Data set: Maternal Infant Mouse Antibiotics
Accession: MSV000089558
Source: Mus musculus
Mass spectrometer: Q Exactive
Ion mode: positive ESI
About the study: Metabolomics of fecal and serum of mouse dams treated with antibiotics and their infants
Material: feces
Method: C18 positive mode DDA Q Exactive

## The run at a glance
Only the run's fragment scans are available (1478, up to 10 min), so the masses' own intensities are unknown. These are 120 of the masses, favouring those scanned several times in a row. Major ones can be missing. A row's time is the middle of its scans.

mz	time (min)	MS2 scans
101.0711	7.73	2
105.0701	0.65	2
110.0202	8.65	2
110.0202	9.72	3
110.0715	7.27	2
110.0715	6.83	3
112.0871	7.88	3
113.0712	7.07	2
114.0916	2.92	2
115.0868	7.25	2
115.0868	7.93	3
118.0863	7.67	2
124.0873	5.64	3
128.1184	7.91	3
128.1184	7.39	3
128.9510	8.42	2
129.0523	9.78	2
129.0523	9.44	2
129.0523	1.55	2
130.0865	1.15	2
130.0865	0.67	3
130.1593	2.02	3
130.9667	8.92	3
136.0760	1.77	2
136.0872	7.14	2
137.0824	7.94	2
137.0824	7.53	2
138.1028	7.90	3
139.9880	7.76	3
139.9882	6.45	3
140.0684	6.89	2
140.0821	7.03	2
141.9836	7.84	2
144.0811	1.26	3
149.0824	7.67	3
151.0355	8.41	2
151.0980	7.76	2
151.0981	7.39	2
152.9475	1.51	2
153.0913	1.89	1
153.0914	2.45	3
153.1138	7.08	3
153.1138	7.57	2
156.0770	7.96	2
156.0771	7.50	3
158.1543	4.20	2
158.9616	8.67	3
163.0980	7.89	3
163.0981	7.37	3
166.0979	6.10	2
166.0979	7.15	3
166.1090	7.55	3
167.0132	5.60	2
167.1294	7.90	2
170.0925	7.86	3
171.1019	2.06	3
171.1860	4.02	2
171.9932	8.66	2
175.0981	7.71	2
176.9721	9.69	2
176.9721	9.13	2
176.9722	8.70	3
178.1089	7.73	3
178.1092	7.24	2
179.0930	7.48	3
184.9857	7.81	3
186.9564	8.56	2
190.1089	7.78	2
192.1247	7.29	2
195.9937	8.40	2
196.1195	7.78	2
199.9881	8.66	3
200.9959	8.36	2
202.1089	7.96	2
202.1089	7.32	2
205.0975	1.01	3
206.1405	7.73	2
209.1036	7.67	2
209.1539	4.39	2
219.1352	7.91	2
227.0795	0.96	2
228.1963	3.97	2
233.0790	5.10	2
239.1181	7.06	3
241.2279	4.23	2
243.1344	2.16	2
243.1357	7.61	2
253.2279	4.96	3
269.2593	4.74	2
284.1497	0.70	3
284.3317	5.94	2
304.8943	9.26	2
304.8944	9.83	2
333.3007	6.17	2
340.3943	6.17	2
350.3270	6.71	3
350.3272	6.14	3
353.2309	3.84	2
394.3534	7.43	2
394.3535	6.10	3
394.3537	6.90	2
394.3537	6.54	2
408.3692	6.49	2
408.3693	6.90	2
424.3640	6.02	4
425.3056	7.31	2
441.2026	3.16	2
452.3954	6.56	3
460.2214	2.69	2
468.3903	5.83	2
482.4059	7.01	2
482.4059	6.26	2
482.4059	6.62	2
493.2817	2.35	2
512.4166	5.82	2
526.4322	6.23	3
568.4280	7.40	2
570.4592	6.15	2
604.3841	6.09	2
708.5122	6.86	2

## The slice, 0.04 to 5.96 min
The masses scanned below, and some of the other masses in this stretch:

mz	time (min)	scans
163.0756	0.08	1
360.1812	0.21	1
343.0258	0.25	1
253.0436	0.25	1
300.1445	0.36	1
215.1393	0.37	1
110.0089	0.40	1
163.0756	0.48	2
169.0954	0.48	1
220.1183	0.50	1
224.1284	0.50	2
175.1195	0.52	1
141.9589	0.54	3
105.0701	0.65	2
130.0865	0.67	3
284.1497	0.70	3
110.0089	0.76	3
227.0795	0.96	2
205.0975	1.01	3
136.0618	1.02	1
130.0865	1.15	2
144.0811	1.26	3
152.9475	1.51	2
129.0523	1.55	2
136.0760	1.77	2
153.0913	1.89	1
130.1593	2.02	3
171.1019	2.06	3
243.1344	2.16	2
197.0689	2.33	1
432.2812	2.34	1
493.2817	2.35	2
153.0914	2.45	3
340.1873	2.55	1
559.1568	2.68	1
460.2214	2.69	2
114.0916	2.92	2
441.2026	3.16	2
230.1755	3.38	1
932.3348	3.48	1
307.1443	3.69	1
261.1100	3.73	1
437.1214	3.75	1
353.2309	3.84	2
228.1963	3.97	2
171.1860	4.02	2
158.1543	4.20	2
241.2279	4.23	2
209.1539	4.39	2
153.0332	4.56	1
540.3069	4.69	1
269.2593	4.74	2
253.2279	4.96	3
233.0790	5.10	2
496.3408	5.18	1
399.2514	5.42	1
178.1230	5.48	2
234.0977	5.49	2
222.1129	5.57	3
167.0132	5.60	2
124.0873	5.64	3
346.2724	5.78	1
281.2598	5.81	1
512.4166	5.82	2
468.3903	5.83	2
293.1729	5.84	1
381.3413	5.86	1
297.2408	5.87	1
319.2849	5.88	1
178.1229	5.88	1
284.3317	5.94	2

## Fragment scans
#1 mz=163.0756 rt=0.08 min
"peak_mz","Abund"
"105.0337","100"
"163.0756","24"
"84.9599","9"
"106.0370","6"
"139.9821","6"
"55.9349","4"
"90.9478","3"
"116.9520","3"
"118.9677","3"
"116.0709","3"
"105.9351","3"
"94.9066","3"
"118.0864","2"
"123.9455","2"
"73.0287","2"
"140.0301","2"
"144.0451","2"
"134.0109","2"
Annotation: Ion formula probably C10H11O2+. May be an in-source fragment.
Peaks: 163.0756: C10H11O2+ (precursor); 105.0337: C7H5O+

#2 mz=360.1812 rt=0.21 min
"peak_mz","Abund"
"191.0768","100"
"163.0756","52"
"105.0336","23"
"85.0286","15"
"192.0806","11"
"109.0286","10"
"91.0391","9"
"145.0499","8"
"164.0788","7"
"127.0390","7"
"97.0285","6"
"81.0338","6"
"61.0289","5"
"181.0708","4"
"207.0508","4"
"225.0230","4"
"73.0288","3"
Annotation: The ion is C20H26NO5+. A better scan would help confirm this.

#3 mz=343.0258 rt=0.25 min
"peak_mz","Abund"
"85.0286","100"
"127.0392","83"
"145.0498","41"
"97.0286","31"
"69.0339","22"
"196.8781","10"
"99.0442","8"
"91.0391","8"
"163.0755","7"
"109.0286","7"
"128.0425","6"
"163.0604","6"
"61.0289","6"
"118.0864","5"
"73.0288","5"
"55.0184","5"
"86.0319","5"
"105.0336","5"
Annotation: Small ions: 145.0498 C6H9O4+, 127.0392 C6H7O3+, 118.0864 C5H12NO2+, 109.0286 C6H5O2+, 99.0442 C5H7O2+, 97.0286 C5H5O2+, 91.0391 C3H7O3+, 85.0286 C4H5O2+, 73.0288 C3H5O2+, 69.0339 C4H5O+, 61.0289 C2H5O2+.

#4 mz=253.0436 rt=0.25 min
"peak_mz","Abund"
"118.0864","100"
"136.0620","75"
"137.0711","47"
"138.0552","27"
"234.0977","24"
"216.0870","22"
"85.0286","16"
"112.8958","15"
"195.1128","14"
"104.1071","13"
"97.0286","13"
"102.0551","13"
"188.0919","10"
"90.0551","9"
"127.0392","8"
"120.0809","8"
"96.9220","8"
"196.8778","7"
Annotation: Small ions: 127.0392 C6H7O3+, 102.0551 C4H8NO2+, 97.0286 C5H5O2+, 90.0551 C3H8NO2+, 85.0286 C4H5O2+.

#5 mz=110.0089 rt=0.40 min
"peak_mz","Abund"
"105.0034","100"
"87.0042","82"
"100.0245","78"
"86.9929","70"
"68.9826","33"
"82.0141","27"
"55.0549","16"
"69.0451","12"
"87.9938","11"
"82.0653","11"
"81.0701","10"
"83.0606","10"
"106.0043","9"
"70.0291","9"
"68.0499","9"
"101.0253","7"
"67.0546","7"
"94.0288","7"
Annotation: Probably not a sample metabolite as such: magnesium adduct ion, MgC3H4NO2+.

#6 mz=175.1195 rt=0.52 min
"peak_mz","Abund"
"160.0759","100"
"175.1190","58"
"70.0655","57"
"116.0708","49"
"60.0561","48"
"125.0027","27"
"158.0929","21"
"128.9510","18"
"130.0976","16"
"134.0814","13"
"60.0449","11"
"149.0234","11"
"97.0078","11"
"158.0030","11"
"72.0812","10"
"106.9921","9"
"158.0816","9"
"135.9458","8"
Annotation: The ion is C6H15N4O2+.
Peaks: 175.1190: C6H15N4O2+ (precursor); 158.0929: C6H12N3O2+; 130.0976: C5H12N3O+; 116.0708: C5H10NO2+; 72.0812: C4H10N+; 70.0655: C4H8N+; 60.0449: C2H6NO+

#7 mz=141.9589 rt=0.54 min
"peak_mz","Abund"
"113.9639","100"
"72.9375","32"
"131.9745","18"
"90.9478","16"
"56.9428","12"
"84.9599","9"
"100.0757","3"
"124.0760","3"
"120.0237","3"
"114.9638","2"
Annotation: Reads as inorganic or metal-containing ion.

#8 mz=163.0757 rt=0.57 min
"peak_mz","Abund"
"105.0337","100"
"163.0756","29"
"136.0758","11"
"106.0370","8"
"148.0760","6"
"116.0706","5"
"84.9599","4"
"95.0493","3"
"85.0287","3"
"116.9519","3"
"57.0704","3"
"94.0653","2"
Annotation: The ion is C10H11O2+. A better scan would help confirm this.
Candidates for C10H10O2 [M+H]+, with the chance of each: 0.23 Benzoylacetone, CC(=O)CC(=O)c1ccccc1; 0.06 Allyl benzoate, C=CCOC(=O)c1ccccc1; 0.05 prop-1-en-2-yl benzoate, C=C(C)OC(=O)c1ccccc1; 0.66 not listed
Peaks: 163.0756: C10H11O2+ (precursor); 105.0337: C7H5O+

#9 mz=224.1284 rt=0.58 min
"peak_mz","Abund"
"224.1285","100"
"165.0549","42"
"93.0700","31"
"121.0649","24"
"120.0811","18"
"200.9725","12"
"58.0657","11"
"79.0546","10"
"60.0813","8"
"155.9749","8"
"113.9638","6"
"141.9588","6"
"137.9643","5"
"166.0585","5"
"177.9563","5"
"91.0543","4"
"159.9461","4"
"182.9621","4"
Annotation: Ion formula probably C12H18NO3+.
Peaks: 224.1285: C12H18NO3+ (precursor); 165.0549: C9H9O3+; 121.0649: C8H9O+; 120.0811: C8H10N+; 93.0700: C7H9+; 91.0543: C7H7+; 79.0546: C6H7+; 60.0813: C3H10N+; 58.0657: C3H8N+

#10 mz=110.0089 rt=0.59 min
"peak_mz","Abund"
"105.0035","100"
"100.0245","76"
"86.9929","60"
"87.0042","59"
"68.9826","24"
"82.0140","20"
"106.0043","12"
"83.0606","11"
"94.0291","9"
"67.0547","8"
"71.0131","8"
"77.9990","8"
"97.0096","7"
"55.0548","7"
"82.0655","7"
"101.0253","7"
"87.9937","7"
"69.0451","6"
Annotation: Probably not a sample metabolite as such: magnesium adduct ion, MgC3H4NO2+.

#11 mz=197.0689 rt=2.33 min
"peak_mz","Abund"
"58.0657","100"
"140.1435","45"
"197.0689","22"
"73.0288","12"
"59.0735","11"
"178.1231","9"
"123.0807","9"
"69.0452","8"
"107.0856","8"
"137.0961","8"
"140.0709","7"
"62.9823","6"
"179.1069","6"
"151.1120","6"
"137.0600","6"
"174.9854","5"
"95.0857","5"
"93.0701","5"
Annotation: Small ions: 140.0709 C7H10NO2+, 137.0600 C8H9O2+, 123.0807 C8H11O+, 93.0701 C7H9+, 73.0288 C3H5O2+, 69.0452 C3H5N2+, 58.0657 C3H8N+.

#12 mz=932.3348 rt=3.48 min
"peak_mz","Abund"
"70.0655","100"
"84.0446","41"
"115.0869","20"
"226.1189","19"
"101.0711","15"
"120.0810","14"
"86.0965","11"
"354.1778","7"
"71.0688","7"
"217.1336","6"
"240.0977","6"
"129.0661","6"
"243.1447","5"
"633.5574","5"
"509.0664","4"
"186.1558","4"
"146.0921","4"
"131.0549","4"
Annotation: Small ions: 129.0661 C5H9N2O2+, 120.0810 C8H10N+, 115.0869 C5H11N2O+, 101.0711 C4H9N2O+, 86.0965 C5H12N+, 84.0446 C4H6NO+, 70.0655 C4H8N+. Possible markers: 84.0446 (glutamate or glutamine fragment), 70.0655 (proline immonium).

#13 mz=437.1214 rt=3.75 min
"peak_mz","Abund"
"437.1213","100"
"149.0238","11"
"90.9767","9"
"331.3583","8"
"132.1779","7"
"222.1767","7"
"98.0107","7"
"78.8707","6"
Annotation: Ion formula probably C22H22NaO8+.

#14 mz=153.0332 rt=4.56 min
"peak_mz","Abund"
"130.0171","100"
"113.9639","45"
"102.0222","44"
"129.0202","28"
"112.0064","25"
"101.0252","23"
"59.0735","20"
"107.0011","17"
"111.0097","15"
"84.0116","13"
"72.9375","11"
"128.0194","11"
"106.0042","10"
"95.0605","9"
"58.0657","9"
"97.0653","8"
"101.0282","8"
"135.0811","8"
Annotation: No confident match or formula.

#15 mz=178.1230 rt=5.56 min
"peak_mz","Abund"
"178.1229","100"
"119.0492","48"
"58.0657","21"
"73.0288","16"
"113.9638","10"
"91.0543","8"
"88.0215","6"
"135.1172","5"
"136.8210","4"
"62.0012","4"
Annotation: The ion is C11H16NO+.
Candidates for C11H16NO [M]+, with the chance of each: 0.26 trimethyl(phenacyl)azanium, C[N+](C)(C)CC(=O)c1ccccc1; 0.20 (2-formylphenyl)methyl-trimethylazanium, C[N+](C)(C)Cc1ccccc1C=O; 0.13 (3-formylphenyl)methyl-trimethylazanium, C[N+](C)(C)Cc1cccc(C=O)c1; 0.12 [(E)-2-(4-hydroxyphenyl)ethenyl]-trimethylazanium, C[N+](C)(C)C=Cc1ccc(O)cc1; 0.05 (4-formylphenyl)methyl-trimethylazanium, C[N+](C)(C)Cc1ccc(C=O)cc1; 0.24 not listed
Peaks: 178.1229: C11H16NO+ (precursor); 135.1172: C10H15+; 119.0492: C8H7O+; 91.0543: C7H7+; 58.0657: C3H8N+

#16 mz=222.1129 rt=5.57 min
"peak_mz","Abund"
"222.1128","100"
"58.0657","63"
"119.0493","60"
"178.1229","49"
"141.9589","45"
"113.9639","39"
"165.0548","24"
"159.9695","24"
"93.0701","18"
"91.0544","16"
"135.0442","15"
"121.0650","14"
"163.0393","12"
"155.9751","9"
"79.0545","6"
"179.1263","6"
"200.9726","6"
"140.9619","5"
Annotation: The ion is C12H16NO3+.
Peaks: 222.1128: C12H16NO3+ (precursor); 178.1229: C11H16NO+; 165.0548: C9H9O3+; 163.0393: C9H7O3+; 135.0442: C8H7O2+; 121.0650: C8H9O+; 119.0493: C8H7O+; 93.0701: C7H9+; 91.0544: C7H7+; 79.0545: C6H7+; 58.0657: C3H8N+

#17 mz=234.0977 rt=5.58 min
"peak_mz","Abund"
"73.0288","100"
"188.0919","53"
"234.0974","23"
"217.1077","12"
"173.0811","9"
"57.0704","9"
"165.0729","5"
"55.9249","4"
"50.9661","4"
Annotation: The ion is C9H16NO6+. Class: Carboxylic acids and derivatives.
Candidates for C9H15NO6 [M+H]+, with the chance of each: 0.42 2-[bis(2-formyloxyethyl)amino]ethyl formate, O=COCCN(CCOC=O)CCOC=O; 0.05 3-[bis(2-formyloxyethyl)amino]propanoic acid, O=COCCN(CCOC=O)CCC(=O)O; 0.04 3-[bis(2-carboxyethyl)amino]propanoic acid, O=C(O)CCN(CCC(=O)O)CCC(=O)O; 0.49 not listed
Peaks: 234.0974: C9H16NO6+ (precursor); 188.0919: C8H14NO4+; 173.0811: C8H13O4+; 73.0288: C3H5O2+; 57.0704: C4H9+

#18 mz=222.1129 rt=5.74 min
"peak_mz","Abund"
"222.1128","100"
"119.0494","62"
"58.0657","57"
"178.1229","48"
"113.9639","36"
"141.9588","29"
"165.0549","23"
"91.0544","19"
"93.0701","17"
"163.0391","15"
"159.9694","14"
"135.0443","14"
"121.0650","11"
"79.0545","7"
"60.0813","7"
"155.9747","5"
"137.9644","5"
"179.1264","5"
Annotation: The ion is C12H16NO3+.
Peaks: 222.1128: C12H16NO3+ (precursor); 178.1229: C11H16NO+; 165.0549: C9H9O3+; 163.0391: C9H7O3+; 135.0443: C8H7O2+; 121.0650: C8H9O+; 119.0494: C8H7O+; 93.0701: C7H9+; 91.0544: C7H7+; 79.0545: C6H7+; 60.0813: C3H10N+; 58.0657: C3H8N+

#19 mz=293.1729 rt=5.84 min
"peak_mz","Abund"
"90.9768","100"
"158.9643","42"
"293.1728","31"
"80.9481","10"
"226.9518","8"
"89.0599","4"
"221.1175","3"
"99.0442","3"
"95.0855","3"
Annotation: Reads as inorganic or metal-containing ion.

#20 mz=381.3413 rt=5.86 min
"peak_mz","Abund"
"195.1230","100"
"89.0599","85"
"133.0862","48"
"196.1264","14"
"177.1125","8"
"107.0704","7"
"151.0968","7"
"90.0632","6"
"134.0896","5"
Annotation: Likely 3,6,9,12-Tetraoxatetracosan-1-ol, CCCCCCCCCCCCOCCOCCOCCOCCO or a close isomer (C20H42O5, [M+NH4]+). Class: Organooxygen compounds. The selected precursor is its M+1 isotope peak.

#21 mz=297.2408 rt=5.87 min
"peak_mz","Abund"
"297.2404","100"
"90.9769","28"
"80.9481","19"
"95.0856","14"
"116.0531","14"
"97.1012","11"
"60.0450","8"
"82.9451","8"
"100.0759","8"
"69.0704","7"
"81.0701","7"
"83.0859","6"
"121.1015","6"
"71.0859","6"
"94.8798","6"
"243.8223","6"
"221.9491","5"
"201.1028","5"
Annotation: Ion formula probably C16H34NaO3+. This ion alone may not settle the call.

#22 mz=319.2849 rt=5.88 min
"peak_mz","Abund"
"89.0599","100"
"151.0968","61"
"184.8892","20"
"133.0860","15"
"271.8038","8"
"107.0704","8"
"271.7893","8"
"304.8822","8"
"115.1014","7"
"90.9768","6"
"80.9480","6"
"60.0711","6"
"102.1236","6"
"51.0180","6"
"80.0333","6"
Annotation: Likely Triethylene Glycol Monododecyl Ether, CCCCCCCCCCCCOCCOCCOCCO or a close isomer (C18H38O4, [M+H]+). Class: Organooxygen compounds.
Peaks: 151.0968: C6H15O4+; 107.0704: C4H11O3+

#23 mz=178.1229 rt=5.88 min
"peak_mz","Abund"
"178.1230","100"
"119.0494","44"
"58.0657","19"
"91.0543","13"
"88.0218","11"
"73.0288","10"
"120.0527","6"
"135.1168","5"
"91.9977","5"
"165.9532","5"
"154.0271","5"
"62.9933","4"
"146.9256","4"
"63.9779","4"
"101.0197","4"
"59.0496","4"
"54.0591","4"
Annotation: The ion is C11H16NO+.
Candidates for C11H16NO [M]+, with the chance of each: 0.26 trimethyl(phenacyl)azanium, C[N+](C)(C)CC(=O)c1ccccc1; 0.20 (2-formylphenyl)methyl-trimethylazanium, C[N+](C)(C)Cc1ccccc1C=O; 0.13 (3-formylphenyl)methyl-trimethylazanium, C[N+](C)(C)Cc1cccc(C=O)c1; 0.12 [(E)-2-(4-hydroxyphenyl)ethenyl]-trimethylazanium, C[N+](C)(C)C=Cc1ccc(O)cc1; 0.05 (4-formylphenyl)methyl-trimethylazanium, C[N+](C)(C)Cc1ccc(C=O)cc1; 0.24 not listed
Peaks: 178.1230: C11H16NO+ (precursor); 135.1168: C10H15+; 119.0494: C8H7O+; 91.0543: C7H7+; 59.0496: C3H7O+; 58.0657: C3H8N+

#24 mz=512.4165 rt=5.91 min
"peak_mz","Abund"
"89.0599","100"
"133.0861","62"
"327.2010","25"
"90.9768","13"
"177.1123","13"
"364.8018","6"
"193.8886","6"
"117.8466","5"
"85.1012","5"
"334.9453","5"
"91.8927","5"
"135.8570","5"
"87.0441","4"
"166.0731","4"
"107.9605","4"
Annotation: C26H58NO8+; most likely C26H54O8 as [M+NH4]+. No structure assigned. Class: Organooxygen compounds.
Peaks: 327.2010: C14H31O8+; 177.1123: C8H17O4+; 133.0861: C6H13O3+; 89.0599: C4H9O2+; 87.0441: C4H7O2+; 85.1012: C6H13+

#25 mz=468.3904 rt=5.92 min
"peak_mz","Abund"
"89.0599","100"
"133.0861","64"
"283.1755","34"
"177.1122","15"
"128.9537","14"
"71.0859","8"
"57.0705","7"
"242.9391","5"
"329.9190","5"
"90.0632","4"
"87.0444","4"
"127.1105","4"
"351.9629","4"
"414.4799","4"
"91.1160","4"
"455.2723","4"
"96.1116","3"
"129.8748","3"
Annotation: C24H54NO7+; most likely C24H50O7 as [M+NH4]+. No structure assigned. Class: Organooxygen compounds.
Candidates for C24H50O7 [M+NH4]+, with the chance of each: 0.15 Hexaethylene glycol monododecyl ether, CCCCCCCCCCCCOCCOCCOCCOCCOCCOCCO; 0.05 CCCCCCCCCCC(C)OCCOCCOCCOCCOCCOCCO (in silico); 0.04 CCCCCCCC(CCCC)OCCOCCOCCOCCOCCOCCO; 0.76 not listed
Peaks: 283.1755: C12H27O7+; 87.0444: C4H7O2+; 71.0859: C5H11+; 57.0705: C4H9+

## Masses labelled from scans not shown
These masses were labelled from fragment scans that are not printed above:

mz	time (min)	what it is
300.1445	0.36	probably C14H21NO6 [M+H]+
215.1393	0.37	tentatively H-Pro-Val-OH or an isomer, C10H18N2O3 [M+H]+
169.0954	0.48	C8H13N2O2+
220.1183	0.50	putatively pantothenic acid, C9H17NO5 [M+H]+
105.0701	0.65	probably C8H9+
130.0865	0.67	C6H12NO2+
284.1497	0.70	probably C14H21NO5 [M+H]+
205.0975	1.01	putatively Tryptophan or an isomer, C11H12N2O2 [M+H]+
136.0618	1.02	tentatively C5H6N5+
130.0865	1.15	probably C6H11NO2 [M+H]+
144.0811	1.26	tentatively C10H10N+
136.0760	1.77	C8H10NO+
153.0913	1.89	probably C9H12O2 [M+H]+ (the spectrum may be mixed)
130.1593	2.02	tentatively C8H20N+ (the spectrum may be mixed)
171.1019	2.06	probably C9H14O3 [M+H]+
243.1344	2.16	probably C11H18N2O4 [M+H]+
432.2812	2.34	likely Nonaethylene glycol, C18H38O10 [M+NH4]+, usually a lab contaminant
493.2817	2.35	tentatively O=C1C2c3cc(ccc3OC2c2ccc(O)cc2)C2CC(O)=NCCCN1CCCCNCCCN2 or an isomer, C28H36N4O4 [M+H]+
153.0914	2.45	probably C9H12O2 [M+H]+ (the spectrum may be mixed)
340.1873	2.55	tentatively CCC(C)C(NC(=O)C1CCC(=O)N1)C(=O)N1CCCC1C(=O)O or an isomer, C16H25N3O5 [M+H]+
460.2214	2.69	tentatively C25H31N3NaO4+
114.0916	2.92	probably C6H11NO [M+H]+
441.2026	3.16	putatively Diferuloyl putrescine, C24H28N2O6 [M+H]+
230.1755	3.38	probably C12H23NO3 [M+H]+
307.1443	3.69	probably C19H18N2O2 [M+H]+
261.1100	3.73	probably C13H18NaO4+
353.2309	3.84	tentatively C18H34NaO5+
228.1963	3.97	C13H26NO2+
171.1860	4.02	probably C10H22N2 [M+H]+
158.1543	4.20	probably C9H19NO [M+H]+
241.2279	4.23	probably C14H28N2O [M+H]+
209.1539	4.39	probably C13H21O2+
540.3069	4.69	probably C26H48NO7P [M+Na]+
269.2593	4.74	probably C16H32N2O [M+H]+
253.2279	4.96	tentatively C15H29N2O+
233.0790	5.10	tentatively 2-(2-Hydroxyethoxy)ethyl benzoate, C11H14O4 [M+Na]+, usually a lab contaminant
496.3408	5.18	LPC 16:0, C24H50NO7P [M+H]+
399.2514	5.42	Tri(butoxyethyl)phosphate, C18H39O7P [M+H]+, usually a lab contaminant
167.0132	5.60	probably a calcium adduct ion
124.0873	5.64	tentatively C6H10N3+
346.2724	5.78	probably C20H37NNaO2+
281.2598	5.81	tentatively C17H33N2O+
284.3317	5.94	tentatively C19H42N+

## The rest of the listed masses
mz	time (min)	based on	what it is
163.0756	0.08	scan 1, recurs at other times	tentatively C10H11O2+ (perhaps background, or a peak's tail)
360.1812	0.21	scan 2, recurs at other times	probably C20H26NO5+ (perhaps background, or a peak's tail)
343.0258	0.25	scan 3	unknown
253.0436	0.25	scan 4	unknown
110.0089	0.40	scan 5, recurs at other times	probably a magnesium adduct ion (perhaps background, or a peak's tail)
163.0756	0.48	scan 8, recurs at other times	probably C10H11O2+ (perhaps background, or a peak's tail)
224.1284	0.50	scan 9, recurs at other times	tentatively C12H18NO3+ (perhaps background, or a peak's tail)
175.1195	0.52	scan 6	C6H15N4O2+
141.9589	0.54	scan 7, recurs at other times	probably an inorganic or metal-containing ion (perhaps background, or a peak's tail)
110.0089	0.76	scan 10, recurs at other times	probably a magnesium adduct ion (perhaps background, or a peak's tail)
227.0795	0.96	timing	probably [M+Na]+ of the molecule that gives 205.0975 (putatively Tryptophan or an isomer)
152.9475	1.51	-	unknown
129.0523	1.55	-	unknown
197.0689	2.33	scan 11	unknown
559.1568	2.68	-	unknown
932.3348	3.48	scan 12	unknown
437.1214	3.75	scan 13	tentatively C22H22NaO8+
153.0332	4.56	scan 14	unknown
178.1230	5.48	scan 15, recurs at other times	C11H16NO+ (perhaps background, or a peak's tail)
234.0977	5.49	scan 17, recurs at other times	C9H16NO6+ (perhaps background, or a peak's tail)
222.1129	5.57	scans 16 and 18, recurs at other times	C12H16NO3+ (perhaps background, or a peak's tail)
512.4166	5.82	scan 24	probably C26H54O8 [M+NH4]+, in a PEG-type series, so probably a contaminant
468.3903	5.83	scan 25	probably C24H50O7 [M+NH4]+, in a PEG-type series, so probably a contaminant
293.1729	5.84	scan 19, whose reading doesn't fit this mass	unknown
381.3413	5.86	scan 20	perhaps an isotope peak of C20H46NO5+
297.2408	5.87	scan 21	tentatively C16H34NaO3+
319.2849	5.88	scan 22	likely Triethylene Glycol Monododecyl Ether or an isomer, C18H38O4 [M+H]+, usually a lab contaminant
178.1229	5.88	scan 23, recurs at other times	C11H16NO+ (perhaps background, or a peak's tail)

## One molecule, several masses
- At 1.01 min, 2 masses probably come from one molecule, putatively Tryptophan or an isomer (C11H12N2O2): 205.0975 [M+H]+ and 227.0795 [M+Na]+.